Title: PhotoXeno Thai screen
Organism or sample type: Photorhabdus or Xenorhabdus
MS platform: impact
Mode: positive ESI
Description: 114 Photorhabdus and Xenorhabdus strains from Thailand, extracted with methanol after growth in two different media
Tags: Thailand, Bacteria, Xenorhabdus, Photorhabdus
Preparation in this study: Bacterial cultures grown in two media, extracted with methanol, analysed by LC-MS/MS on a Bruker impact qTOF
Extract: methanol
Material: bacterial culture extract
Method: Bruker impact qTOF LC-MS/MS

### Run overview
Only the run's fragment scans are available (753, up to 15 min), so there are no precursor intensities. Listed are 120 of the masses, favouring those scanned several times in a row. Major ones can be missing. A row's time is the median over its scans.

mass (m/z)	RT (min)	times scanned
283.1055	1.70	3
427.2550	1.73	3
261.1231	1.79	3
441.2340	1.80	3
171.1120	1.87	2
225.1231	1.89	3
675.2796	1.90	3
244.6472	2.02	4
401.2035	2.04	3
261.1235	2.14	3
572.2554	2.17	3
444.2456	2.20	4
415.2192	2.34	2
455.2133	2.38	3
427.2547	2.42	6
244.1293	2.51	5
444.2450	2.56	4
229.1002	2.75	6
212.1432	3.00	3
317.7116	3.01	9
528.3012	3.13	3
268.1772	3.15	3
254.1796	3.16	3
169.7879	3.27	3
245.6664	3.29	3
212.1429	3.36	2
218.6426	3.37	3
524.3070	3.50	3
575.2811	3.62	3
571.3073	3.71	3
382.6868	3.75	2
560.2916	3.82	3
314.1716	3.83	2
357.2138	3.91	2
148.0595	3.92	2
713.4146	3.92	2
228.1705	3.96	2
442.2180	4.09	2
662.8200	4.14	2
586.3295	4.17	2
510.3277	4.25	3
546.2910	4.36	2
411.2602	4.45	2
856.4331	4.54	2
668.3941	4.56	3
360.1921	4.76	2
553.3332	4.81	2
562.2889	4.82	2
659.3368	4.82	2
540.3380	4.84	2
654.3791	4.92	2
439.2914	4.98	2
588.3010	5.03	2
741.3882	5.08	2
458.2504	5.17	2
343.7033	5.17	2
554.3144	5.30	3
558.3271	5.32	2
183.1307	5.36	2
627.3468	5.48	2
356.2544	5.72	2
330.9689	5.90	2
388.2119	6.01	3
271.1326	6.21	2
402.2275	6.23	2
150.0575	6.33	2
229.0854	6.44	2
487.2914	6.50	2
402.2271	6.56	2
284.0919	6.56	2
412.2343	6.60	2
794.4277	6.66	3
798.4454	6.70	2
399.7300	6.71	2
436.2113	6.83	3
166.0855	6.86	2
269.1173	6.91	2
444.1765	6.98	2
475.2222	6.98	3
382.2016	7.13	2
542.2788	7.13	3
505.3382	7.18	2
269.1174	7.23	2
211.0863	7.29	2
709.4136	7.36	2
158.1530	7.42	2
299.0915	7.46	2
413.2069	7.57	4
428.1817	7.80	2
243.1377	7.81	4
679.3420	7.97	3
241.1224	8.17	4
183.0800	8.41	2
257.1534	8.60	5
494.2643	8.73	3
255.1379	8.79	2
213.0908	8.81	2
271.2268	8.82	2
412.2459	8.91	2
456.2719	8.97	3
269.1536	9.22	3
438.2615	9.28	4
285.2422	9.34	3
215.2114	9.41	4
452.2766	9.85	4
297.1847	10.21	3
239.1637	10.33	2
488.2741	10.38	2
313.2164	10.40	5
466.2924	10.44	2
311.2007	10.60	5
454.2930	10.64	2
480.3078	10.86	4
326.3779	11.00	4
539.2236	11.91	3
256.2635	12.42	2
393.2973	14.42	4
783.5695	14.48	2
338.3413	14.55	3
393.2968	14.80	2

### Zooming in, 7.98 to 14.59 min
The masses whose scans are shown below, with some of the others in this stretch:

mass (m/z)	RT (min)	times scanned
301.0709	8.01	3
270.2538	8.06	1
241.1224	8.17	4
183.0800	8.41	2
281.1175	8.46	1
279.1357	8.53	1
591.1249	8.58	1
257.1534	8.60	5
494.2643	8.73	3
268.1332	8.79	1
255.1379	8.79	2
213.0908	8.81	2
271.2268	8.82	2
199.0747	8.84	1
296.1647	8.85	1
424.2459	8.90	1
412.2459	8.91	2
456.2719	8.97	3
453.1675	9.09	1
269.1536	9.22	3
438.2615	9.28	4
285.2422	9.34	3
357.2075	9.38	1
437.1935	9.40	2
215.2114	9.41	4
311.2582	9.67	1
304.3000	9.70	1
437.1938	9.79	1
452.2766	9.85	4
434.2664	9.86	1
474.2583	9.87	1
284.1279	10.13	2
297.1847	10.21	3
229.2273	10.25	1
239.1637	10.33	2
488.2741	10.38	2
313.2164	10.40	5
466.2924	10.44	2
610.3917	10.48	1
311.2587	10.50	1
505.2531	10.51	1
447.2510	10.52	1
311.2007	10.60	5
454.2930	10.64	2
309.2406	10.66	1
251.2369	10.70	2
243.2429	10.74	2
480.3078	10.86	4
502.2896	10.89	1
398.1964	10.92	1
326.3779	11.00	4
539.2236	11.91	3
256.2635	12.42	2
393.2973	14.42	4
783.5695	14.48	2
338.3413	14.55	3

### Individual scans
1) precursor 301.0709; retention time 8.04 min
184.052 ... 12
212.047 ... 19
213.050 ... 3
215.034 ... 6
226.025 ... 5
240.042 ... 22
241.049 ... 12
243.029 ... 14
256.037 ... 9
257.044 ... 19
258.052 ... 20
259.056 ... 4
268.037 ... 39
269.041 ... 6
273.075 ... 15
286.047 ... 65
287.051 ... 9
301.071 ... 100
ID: [M+H]+ of C16H12O6. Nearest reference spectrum Questinol, COc1cc(O)cc2c1C(=O)c1c(O)cc(CO)cc1C2=O; the fit is partial, so an isomer is as likely. Could also be Canarione dimethylether (COC1=CC(=O)C(=O)c2cc3oc(C)cc(=O)c3c(OC)c21). (Anthracenes).
Annotated peaks:
  215.034 = C12H7O4+ loss of C4H6O2
  241.049 = C14H9O4+ loss of C2H4O2
  257.044 = C14H9O5+ loss of C2H4O
  301.071 = C16H13O6+ precursor

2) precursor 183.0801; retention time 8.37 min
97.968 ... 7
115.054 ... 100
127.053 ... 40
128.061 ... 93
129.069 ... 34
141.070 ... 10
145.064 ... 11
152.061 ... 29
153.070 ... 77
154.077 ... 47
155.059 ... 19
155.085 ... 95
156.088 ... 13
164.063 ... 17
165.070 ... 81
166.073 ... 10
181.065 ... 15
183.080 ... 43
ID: The ion is C13H11O+.
Annotated peaks:
  115.054 = C9H7+ loss of C4H4O
  127.053 = C10H7+ loss of C3H4O
  129.069 = C10H9+ loss of C3H2O
  141.070 = C11H9+ loss of C2H2O
  145.064 = C10H9O+ loss of C3H2
  153.070 = C12H9+ loss of CH2O
  155.085 = C12H11+ loss of CO
  165.070 = C13H9+ loss of H2O
  183.080 = C13H11O+ precursor

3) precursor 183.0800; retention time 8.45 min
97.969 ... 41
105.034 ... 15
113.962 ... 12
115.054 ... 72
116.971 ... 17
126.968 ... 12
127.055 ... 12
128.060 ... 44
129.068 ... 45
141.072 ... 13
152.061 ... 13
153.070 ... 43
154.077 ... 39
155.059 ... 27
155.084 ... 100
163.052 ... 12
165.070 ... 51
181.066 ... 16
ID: The ion is C13H11O+.
Annotated peaks:
  105.034 = C7H5O+ loss of C6H6
  115.054 = C9H7+ loss of C4H4O
  127.055 = C10H7+ loss of C3H4O
  129.068 = C10H9+ loss of C3H2O
  153.070 = C12H9+ loss of CH2O
  155.084 = C12H11+ loss of CO
  165.070 = C13H9+ loss of H2O

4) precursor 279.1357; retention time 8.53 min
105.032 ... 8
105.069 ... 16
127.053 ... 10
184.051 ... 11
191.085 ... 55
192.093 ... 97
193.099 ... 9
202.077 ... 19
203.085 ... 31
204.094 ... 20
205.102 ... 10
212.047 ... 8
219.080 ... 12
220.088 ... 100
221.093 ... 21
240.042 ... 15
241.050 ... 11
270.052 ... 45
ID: Candidate ion formulas, none certain: C19H19O2+ 0.86. Under C19H19O2+: assigned ions: 219.080 C16H11O+, 205.102 C16H13+, 203.085 C16H11+, 191.085 C15H11+, 127.053 C10H7+, 105.069 C8H9+, 105.032 C7H5O+. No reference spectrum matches.

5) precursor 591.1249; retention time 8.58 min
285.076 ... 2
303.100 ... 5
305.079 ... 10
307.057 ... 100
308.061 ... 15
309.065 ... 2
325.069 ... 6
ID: The ion is C32H24NaO10+. Likely class: Isoflavonoids.

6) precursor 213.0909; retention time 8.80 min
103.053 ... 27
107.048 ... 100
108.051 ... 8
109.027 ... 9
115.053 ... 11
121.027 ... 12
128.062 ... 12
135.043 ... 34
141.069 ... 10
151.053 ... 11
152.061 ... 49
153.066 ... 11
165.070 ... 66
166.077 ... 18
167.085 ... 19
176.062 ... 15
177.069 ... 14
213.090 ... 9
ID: The ion is C14H13O2+.
Annotated peaks:
  103.053 = C8H7+
  107.048 = C7H7O+
  109.027 = C6H5O2+
  115.053 = C9H7+ loss of C5H6O2
  121.027 = C7H5O2+ loss of C7H8
  135.043 = C8H7O2+ loss of C6H6
  141.069 = C11H9+ loss of C3H4O2
  151.053 = C12H7+ loss of C2H6O2
  165.070 = C13H9+ loss of CH4O2
  167.085 = C13H11+ loss of CH2O2
  177.069 = C14H9+ loss of 2 H2O
  213.090 = C14H13O2+ precursor

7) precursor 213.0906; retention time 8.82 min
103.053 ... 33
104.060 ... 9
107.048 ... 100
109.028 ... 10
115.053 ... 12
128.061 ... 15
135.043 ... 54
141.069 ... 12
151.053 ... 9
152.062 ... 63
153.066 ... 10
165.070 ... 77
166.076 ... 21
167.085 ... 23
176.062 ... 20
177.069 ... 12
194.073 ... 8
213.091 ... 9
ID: The ion is C14H13O2+.
Annotated peaks:
  103.053 = C8H7+
  107.048 = C7H7O+
  109.028 = C6H5O2+
  115.053 = C9H7+ loss of C5H6O2
  135.043 = C8H7O2+ loss of C6H6
  141.069 = C11H9+ loss of C3H4O2
  151.053 = C12H7+ loss of C2H6O2
  165.070 = C13H9+ loss of CH4O2
  167.085 = C13H11+ loss of CH2O2
  177.069 = C14H9+ loss of 2 H2O
  213.091 = C14H13O2+ precursor

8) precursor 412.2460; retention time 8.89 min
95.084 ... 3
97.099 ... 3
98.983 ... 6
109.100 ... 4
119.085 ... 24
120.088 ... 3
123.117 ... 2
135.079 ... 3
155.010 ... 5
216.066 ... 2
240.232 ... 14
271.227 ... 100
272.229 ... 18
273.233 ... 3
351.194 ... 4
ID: C18H38NO7P, [M+H]+: LPE 13:0 or an isomer (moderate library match). (lysophosphatidylethanolamine).
Annotated peaks:
  95.084 = C7H11+
  109.100 = C8H13+
  155.010 = C3H8O5P+
  240.232 = C15H30NO+
  271.227 = C16H31O3+
  351.194 = C16H32O6P+ loss of C2H7NO

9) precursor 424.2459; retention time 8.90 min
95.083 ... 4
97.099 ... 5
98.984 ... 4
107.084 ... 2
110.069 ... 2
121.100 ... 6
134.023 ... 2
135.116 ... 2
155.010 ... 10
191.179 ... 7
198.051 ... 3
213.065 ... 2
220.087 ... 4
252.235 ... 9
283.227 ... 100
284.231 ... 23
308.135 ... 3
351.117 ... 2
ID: The ion is C19H39NO7P+. Likely class: Glycerophospholipids.
Annotated peaks:
  95.083 = C7H11+
  97.099 = C7H13+
  98.984 = H4O4P+
  121.100 = C9H13+
  155.010 = C3H8O5P+
  191.179 = C14H23+
  283.227 = C17H31O3+

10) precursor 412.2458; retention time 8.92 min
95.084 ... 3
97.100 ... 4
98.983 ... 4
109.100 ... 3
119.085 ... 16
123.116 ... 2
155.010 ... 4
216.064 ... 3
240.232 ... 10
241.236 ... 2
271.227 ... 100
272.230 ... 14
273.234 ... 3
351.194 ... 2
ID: [M+H]+ of C18H38NO7P. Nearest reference: LPE 13:0; the fit is partial. (lysophosphatidylethanolamine).
Annotated peaks:
  95.084 = C7H11+
  109.100 = C8H13+
  155.010 = C3H8O5P+
  240.232 = C15H30NO+
  271.227 = C16H31O3+
  351.194 = C16H32O6P+ loss of C2H7NO

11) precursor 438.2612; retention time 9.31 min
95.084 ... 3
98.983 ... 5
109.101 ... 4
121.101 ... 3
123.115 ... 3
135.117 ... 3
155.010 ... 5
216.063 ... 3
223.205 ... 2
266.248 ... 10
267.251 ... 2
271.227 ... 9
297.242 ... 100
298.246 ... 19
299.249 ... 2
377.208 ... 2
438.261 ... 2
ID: LPE 15:1, C20H40NO7P, [M+H]+; lysophosphatidylethanolamine by its class-specific fragments.
Annotated peaks:
  98.983 = H4O4P+
  155.010 = C3H8O5P+
  266.248 = C17H32NO+
  271.227 = C16H31O3+
  297.242 = C18H33O3+
  438.261 = C20H41NO7P+ precursor

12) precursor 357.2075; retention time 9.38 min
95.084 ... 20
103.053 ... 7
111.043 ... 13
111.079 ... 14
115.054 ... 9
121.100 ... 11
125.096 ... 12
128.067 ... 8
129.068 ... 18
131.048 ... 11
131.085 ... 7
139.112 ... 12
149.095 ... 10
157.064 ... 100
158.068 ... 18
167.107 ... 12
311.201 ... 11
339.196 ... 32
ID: Mass differences fit H2O to 339.196, CH2O2 to 311.201. Candidate ion formulas, none certain: C22H29O4+ 0.59; C19H33O4S+ 0.39. Under C22H29O4+: fragments: 339.196 C22H27O3+, 311.201 C21H27O2+, 167.107 C10H15O2+, 157.064 C11H9O+, 149.095 C10H13O+, 139.112 C9H15O+, 131.085 C10H11+, 131.048 C9H7O+, 129.068 C10H9+, 125.096 C8H13O+, 121.100 C9H13+, 115.054 C9H7+, 111.079 C7H11O+, 111.043 C6H7O2+, 103.053 C8H7+, 95.084 C7H11+. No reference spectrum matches.

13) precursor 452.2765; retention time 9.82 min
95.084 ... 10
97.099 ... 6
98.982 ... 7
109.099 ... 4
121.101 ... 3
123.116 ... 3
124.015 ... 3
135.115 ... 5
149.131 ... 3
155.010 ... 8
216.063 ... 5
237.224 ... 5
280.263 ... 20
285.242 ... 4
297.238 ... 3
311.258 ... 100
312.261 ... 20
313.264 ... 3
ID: [M+H]+ of LPE 16:1, C21H42NO7P (rule-based lipid annotation).
Annotated peaks:
  95.084 = C7H11+
  97.099 = C7H13+
  98.982 = H4O4P+
  109.099 = C8H13+
  135.115 = C10H15+
  280.263 = C18H34NO+
  311.258 = C19H35O3+

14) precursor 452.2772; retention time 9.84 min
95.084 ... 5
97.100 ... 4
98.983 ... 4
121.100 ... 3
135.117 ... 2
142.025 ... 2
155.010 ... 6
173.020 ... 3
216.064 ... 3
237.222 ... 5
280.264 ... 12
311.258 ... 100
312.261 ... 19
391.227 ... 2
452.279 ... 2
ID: Lipid LPE 16:1 (C21H42NO7P, [M+H]+); chains and positions are not fixed.
Annotated peaks:
  95.084 = C7H11+
  237.222 = C16H29O+
  280.264 = C18H34NO+
  311.258 = C19H35O3+
  452.279 = C21H43NO7P+ precursor

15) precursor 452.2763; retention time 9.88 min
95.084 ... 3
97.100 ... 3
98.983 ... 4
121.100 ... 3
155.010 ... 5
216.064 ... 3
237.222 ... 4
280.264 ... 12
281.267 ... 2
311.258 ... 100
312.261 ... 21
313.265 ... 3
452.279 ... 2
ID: Fragments are those of a lysophosphatidylethanolamine. Mass fits LPE 16:1, C21H42NO7P, as [M+H]+. The chain is known only by its carbons and double bonds.
Annotated peaks:
  155.010 = C3H8O5P+
  280.264 = C18H34NO+
  311.258 = C19H35O3+
  452.279 = C21H43NO7P+ precursor

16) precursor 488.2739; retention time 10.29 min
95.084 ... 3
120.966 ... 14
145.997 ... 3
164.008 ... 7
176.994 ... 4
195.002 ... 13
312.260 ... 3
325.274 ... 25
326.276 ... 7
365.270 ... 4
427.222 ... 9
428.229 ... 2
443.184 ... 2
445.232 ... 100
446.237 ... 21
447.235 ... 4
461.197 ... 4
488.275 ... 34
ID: Ion C22H44NNaO7P+, likely [M+Na]+ of C22H44NO7P; structure open. Likely class: Glycerophospholipids.
Annotated peaks:
  120.966 = C2H2O4P+
  325.274 = C20H37O3+
  427.222 = C20H37NaO6P+ loss of C2H7NO
  445.232 = C20H39NaO7P+ loss of C2H5N
  488.275 = C22H44NNaO7P+ precursor

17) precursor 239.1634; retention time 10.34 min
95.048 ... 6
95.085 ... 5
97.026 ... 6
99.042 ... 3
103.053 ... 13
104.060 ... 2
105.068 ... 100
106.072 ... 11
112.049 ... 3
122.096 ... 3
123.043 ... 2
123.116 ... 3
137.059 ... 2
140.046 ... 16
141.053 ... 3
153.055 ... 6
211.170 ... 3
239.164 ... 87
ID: Ion C14H23O3+, likely [M+H]+ of C14H22O3; structure open. Likely class: Pyrans.
Annotated peaks:
  95.048 = C6H7O+
  95.085 = C7H11+
  97.026 = C5H5O2+
  103.053 = C8H7+
  105.068 = C8H9+
  153.055 = C8H9O3+ loss of C6H14
  239.164 = C14H23O3+ precursor

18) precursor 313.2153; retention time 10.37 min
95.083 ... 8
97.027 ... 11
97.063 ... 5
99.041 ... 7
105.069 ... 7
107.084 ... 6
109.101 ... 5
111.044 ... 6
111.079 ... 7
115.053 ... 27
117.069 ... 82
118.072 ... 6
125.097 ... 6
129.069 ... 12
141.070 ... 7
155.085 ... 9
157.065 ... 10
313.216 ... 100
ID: Ion formula probably C21H29O2+.
Annotated peaks:
  95.083 = C7H11+
  97.027 = C5H5O2+
  97.063 = C6H9O+
  105.069 = C8H9+
  107.084 = C8H11+
  109.101 = C8H13+
  111.044 = C6H7O2+
  111.079 = C7H11O+
  115.053 = C9H7+
  117.069 = C9H9+
  125.097 = C8H13O+
  129.069 = C10H9+
  141.070 = C11H9+
  155.085 = C12H11+
  157.065 = C11H9O+
  313.216 = C21H29O2+ precursor

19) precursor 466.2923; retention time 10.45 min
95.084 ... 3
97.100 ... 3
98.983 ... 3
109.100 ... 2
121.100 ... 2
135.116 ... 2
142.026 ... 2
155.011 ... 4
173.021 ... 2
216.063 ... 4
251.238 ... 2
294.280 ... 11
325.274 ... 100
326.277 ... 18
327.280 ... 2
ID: Appears at about the same time as scan 16, and the two masses fit one molecule, C22H44NO7P, as [M+Na]+ there and [M+H]+ here. Fragments are those of a lysophosphatidylethanolamine. Mass fits LPE 17:1, C22H44NO7P, as [M+H]+. The chain is known only by its carbons and double bonds.
Annotated peaks:
  294.280 = C19H36NO+
  325.274 = C20H37O3+

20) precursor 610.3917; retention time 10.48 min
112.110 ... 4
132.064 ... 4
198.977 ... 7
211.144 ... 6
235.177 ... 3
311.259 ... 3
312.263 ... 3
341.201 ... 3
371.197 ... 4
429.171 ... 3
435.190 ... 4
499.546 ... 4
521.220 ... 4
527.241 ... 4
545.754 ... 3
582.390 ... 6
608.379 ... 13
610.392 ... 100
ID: Low-mass fragments fit 132.064 C5H10NO3+, 112.110 C7H14N+. No formula scored well. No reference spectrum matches.

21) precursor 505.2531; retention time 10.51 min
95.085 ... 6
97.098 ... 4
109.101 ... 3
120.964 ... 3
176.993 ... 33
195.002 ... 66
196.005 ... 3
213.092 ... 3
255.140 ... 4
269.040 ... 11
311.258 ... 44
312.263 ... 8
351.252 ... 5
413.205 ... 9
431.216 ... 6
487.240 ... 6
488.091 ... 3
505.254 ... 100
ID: Lipid LPG 16:1 (C22H43O9P, [M+Na]+); chains and positions are not fixed.
Annotated peaks:
  95.085 = C7H11+
  109.101 = C8H13+
  213.092 = C14H13O2+
  311.258 = C19H35O3+
  487.240 = C22H41NaO8P+ loss of H2O
  505.254 = C22H43NaO9P+ precursor

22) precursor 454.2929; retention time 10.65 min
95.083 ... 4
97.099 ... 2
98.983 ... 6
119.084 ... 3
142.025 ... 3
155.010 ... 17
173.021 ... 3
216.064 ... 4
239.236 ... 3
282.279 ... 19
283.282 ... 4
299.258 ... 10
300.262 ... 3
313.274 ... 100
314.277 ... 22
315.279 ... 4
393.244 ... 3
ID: [M+H]+ of C21H44NO7P. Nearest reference: LPE 16:0; the fit is partial. Compound class: lysophosphatidylethanolamine.
Annotated peaks:
  95.083 = C7H11+
  142.025 = C2H9NO4P+
  239.236 = C16H31O+
  282.279 = C18H36NO+
  313.274 = C19H37O3+

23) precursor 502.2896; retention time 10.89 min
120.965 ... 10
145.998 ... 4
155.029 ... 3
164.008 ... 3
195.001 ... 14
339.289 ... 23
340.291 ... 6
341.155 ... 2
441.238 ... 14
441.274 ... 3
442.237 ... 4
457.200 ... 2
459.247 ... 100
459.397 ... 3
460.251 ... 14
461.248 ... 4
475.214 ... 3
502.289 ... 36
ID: LPE 18:1, C23H46NO7P, [M+Na]+ (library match). (lysophosphatidylethanolamine).
Annotated peaks:
  195.001 = C3H9NaO6P+
  441.238 = C21H39NaO6P+ loss of C2H7NO
  459.247 = C21H41NaO7P+ loss of C2H5N
  502.289 = C23H46NNaO7P+ precursor

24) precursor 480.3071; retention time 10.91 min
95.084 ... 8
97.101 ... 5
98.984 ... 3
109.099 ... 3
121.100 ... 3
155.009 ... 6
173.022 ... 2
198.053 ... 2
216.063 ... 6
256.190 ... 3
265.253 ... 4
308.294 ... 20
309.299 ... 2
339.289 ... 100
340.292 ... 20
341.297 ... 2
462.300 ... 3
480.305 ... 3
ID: Comes out with scan 23, and the two masses fit one molecule, C23H46NO7P, as [M+Na]+ there and [M+H]+ here. Fragments are those of a lysophosphatidylethanolamine. Mass fits LPE 18:1, C23H46NO7P, as [M+H]+.
Annotated peaks:
  95.084 = C7H11+
  97.101 = C7H13+
  155.009 = C3H8O5P+
  308.294 = C20H38NO+
  339.289 = C21H39O3+
  480.305 = C23H47NO7P+ precursor

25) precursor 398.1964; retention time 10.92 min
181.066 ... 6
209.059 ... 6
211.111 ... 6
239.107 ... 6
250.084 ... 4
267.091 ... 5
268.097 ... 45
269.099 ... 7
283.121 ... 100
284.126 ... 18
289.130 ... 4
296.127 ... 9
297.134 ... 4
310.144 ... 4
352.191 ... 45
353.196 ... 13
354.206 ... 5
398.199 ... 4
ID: Ion C23H28NO5+, likely [M+H]+ of C23H27NO5; structure open.
Annotated peaks:
  209.059 = C14H9O2+
  211.111 = C15H15O+
  239.107 = C16H15O2+
  268.097 = C16H14NO3+
  296.127 = C18H18NO3+
  352.191 = C22H26NO3+ loss of CH2O2
  354.206 = C22H28NO3+ loss of CO2

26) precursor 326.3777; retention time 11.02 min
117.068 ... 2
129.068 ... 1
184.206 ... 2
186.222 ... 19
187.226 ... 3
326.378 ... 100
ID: [M]+ of C22H48N: Didecyl-dimethylammonium, CCCCCCCCCC[N+](C)(C)CCCCCCCCCC, or an isomer much like it. Likely class: Organonitrogen compounds.
Annotated peaks:
  184.206 = C12H26N+
  186.222 = C12H28N+
  326.378 = C22H48N+ precursor

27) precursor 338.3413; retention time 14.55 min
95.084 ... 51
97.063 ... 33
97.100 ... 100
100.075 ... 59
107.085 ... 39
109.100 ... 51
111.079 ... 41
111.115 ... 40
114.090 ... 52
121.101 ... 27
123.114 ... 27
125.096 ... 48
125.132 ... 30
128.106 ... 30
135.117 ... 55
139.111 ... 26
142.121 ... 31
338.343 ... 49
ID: [M+H]+ of C22H43NO. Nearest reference: FA 22:1 amide; the fit is partial. Class: fatty acid amide.
Annotated peaks:
  95.084 = C7H11+
  97.100 = C7H13+
  100.075 = C5H10NO+
  107.085 = C8H11+
  109.100 = C8H13+
  111.115 = C8H15+
  114.090 = C6H12NO+
  121.101 = C9H13+
  123.114 = C9H15+
  125.096 = C8H13O+
  128.106 = C7H14NO+
  135.117 = C10H15+
  139.111 = C9H15O+
  142.121 = C8H16NO+
  338.343 = C22H44NO+ precursor

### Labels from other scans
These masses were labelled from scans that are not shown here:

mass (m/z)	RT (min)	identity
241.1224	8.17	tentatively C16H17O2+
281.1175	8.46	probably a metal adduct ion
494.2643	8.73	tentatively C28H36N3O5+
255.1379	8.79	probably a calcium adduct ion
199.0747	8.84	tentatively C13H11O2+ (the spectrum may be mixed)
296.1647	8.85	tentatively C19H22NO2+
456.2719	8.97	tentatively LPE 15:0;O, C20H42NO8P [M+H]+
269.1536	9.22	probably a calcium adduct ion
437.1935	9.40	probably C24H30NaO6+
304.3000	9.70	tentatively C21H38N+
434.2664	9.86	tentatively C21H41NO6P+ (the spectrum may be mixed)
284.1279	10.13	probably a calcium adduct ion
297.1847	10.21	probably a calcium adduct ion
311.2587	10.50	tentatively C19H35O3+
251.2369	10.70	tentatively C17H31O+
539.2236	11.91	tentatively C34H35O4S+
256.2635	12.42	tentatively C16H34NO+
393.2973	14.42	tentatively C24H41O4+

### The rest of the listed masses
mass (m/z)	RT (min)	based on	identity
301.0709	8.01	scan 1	tentatively Questinol or an isomer, C16H12O6 [M+H]+
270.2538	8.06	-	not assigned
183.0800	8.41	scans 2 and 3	C13H11O+
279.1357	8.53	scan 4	not assigned
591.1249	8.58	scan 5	C32H24NaO10+
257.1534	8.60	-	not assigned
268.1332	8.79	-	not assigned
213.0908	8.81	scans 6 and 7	C14H13O2+
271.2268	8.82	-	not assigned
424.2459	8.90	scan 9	C19H39NO7P+
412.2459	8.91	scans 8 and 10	tentatively LPE 13:0 or an isomer, C18H38NO7P [M+H]+, often an added standard
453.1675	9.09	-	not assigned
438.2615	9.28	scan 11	LPE 15:1, C20H40NO7P [M+H]+
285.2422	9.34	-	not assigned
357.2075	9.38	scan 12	not assigned
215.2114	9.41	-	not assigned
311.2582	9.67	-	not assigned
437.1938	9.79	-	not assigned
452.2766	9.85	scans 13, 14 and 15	LPE 16:1, C21H42NO7P [M+H]+
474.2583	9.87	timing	probably [M+Na]+ of the molecule that gives 452.2766 (LPE 16:1)
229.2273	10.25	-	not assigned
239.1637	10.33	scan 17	probably C14H22O3 [M+H]+
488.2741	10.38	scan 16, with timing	probably [M+Na]+ of the molecule that gives 466.2924 (LPE 17:1)
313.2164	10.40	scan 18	tentatively C21H29O2+
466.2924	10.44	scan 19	LPE 17:1, C22H44NO7P [M+H]+
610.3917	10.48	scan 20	not assigned
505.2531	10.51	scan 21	LPG 16:1, C22H43O9P [M+Na]+
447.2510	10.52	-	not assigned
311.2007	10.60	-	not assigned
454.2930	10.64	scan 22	tentatively LPE 16:0 or an isomer, C21H44NO7P [M+H]+
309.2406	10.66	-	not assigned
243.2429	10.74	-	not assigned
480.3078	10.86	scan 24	LPE 18:1, C23H46NO7P [M+H]+
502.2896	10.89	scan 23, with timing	probably [M+Na]+ of the molecule that gives 480.3078 (LPE 18:1)
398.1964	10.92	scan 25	probably C23H27NO5 [M+H]+
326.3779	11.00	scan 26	Didecyl-dimethylammonium or an isomer, C22H48N [M]+, usually a lab contaminant
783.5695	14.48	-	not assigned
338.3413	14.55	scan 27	tentatively FA 22:1 amide or an isomer, C22H43NO [M+H]+, usually a lab contaminant

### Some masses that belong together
- At 9.85 min, 2 masses probably come from one molecule, LPE 16:1 (C21H42NO7P): 452.2766 [M+H]+ and 474.2583 [M+Na]+.
- At 10.44 min, 2 masses probably come from one molecule, LPE 17:1 (C22H44NO7P): 466.2924 [M+H]+ and 488.2741 [M+Na]+.
- At 10.86 min, 2 masses probably come from one molecule, LPE 18:1 (C23H46NO7P): 480.3078 [M+H]+ and 502.2896 [M+Na]+.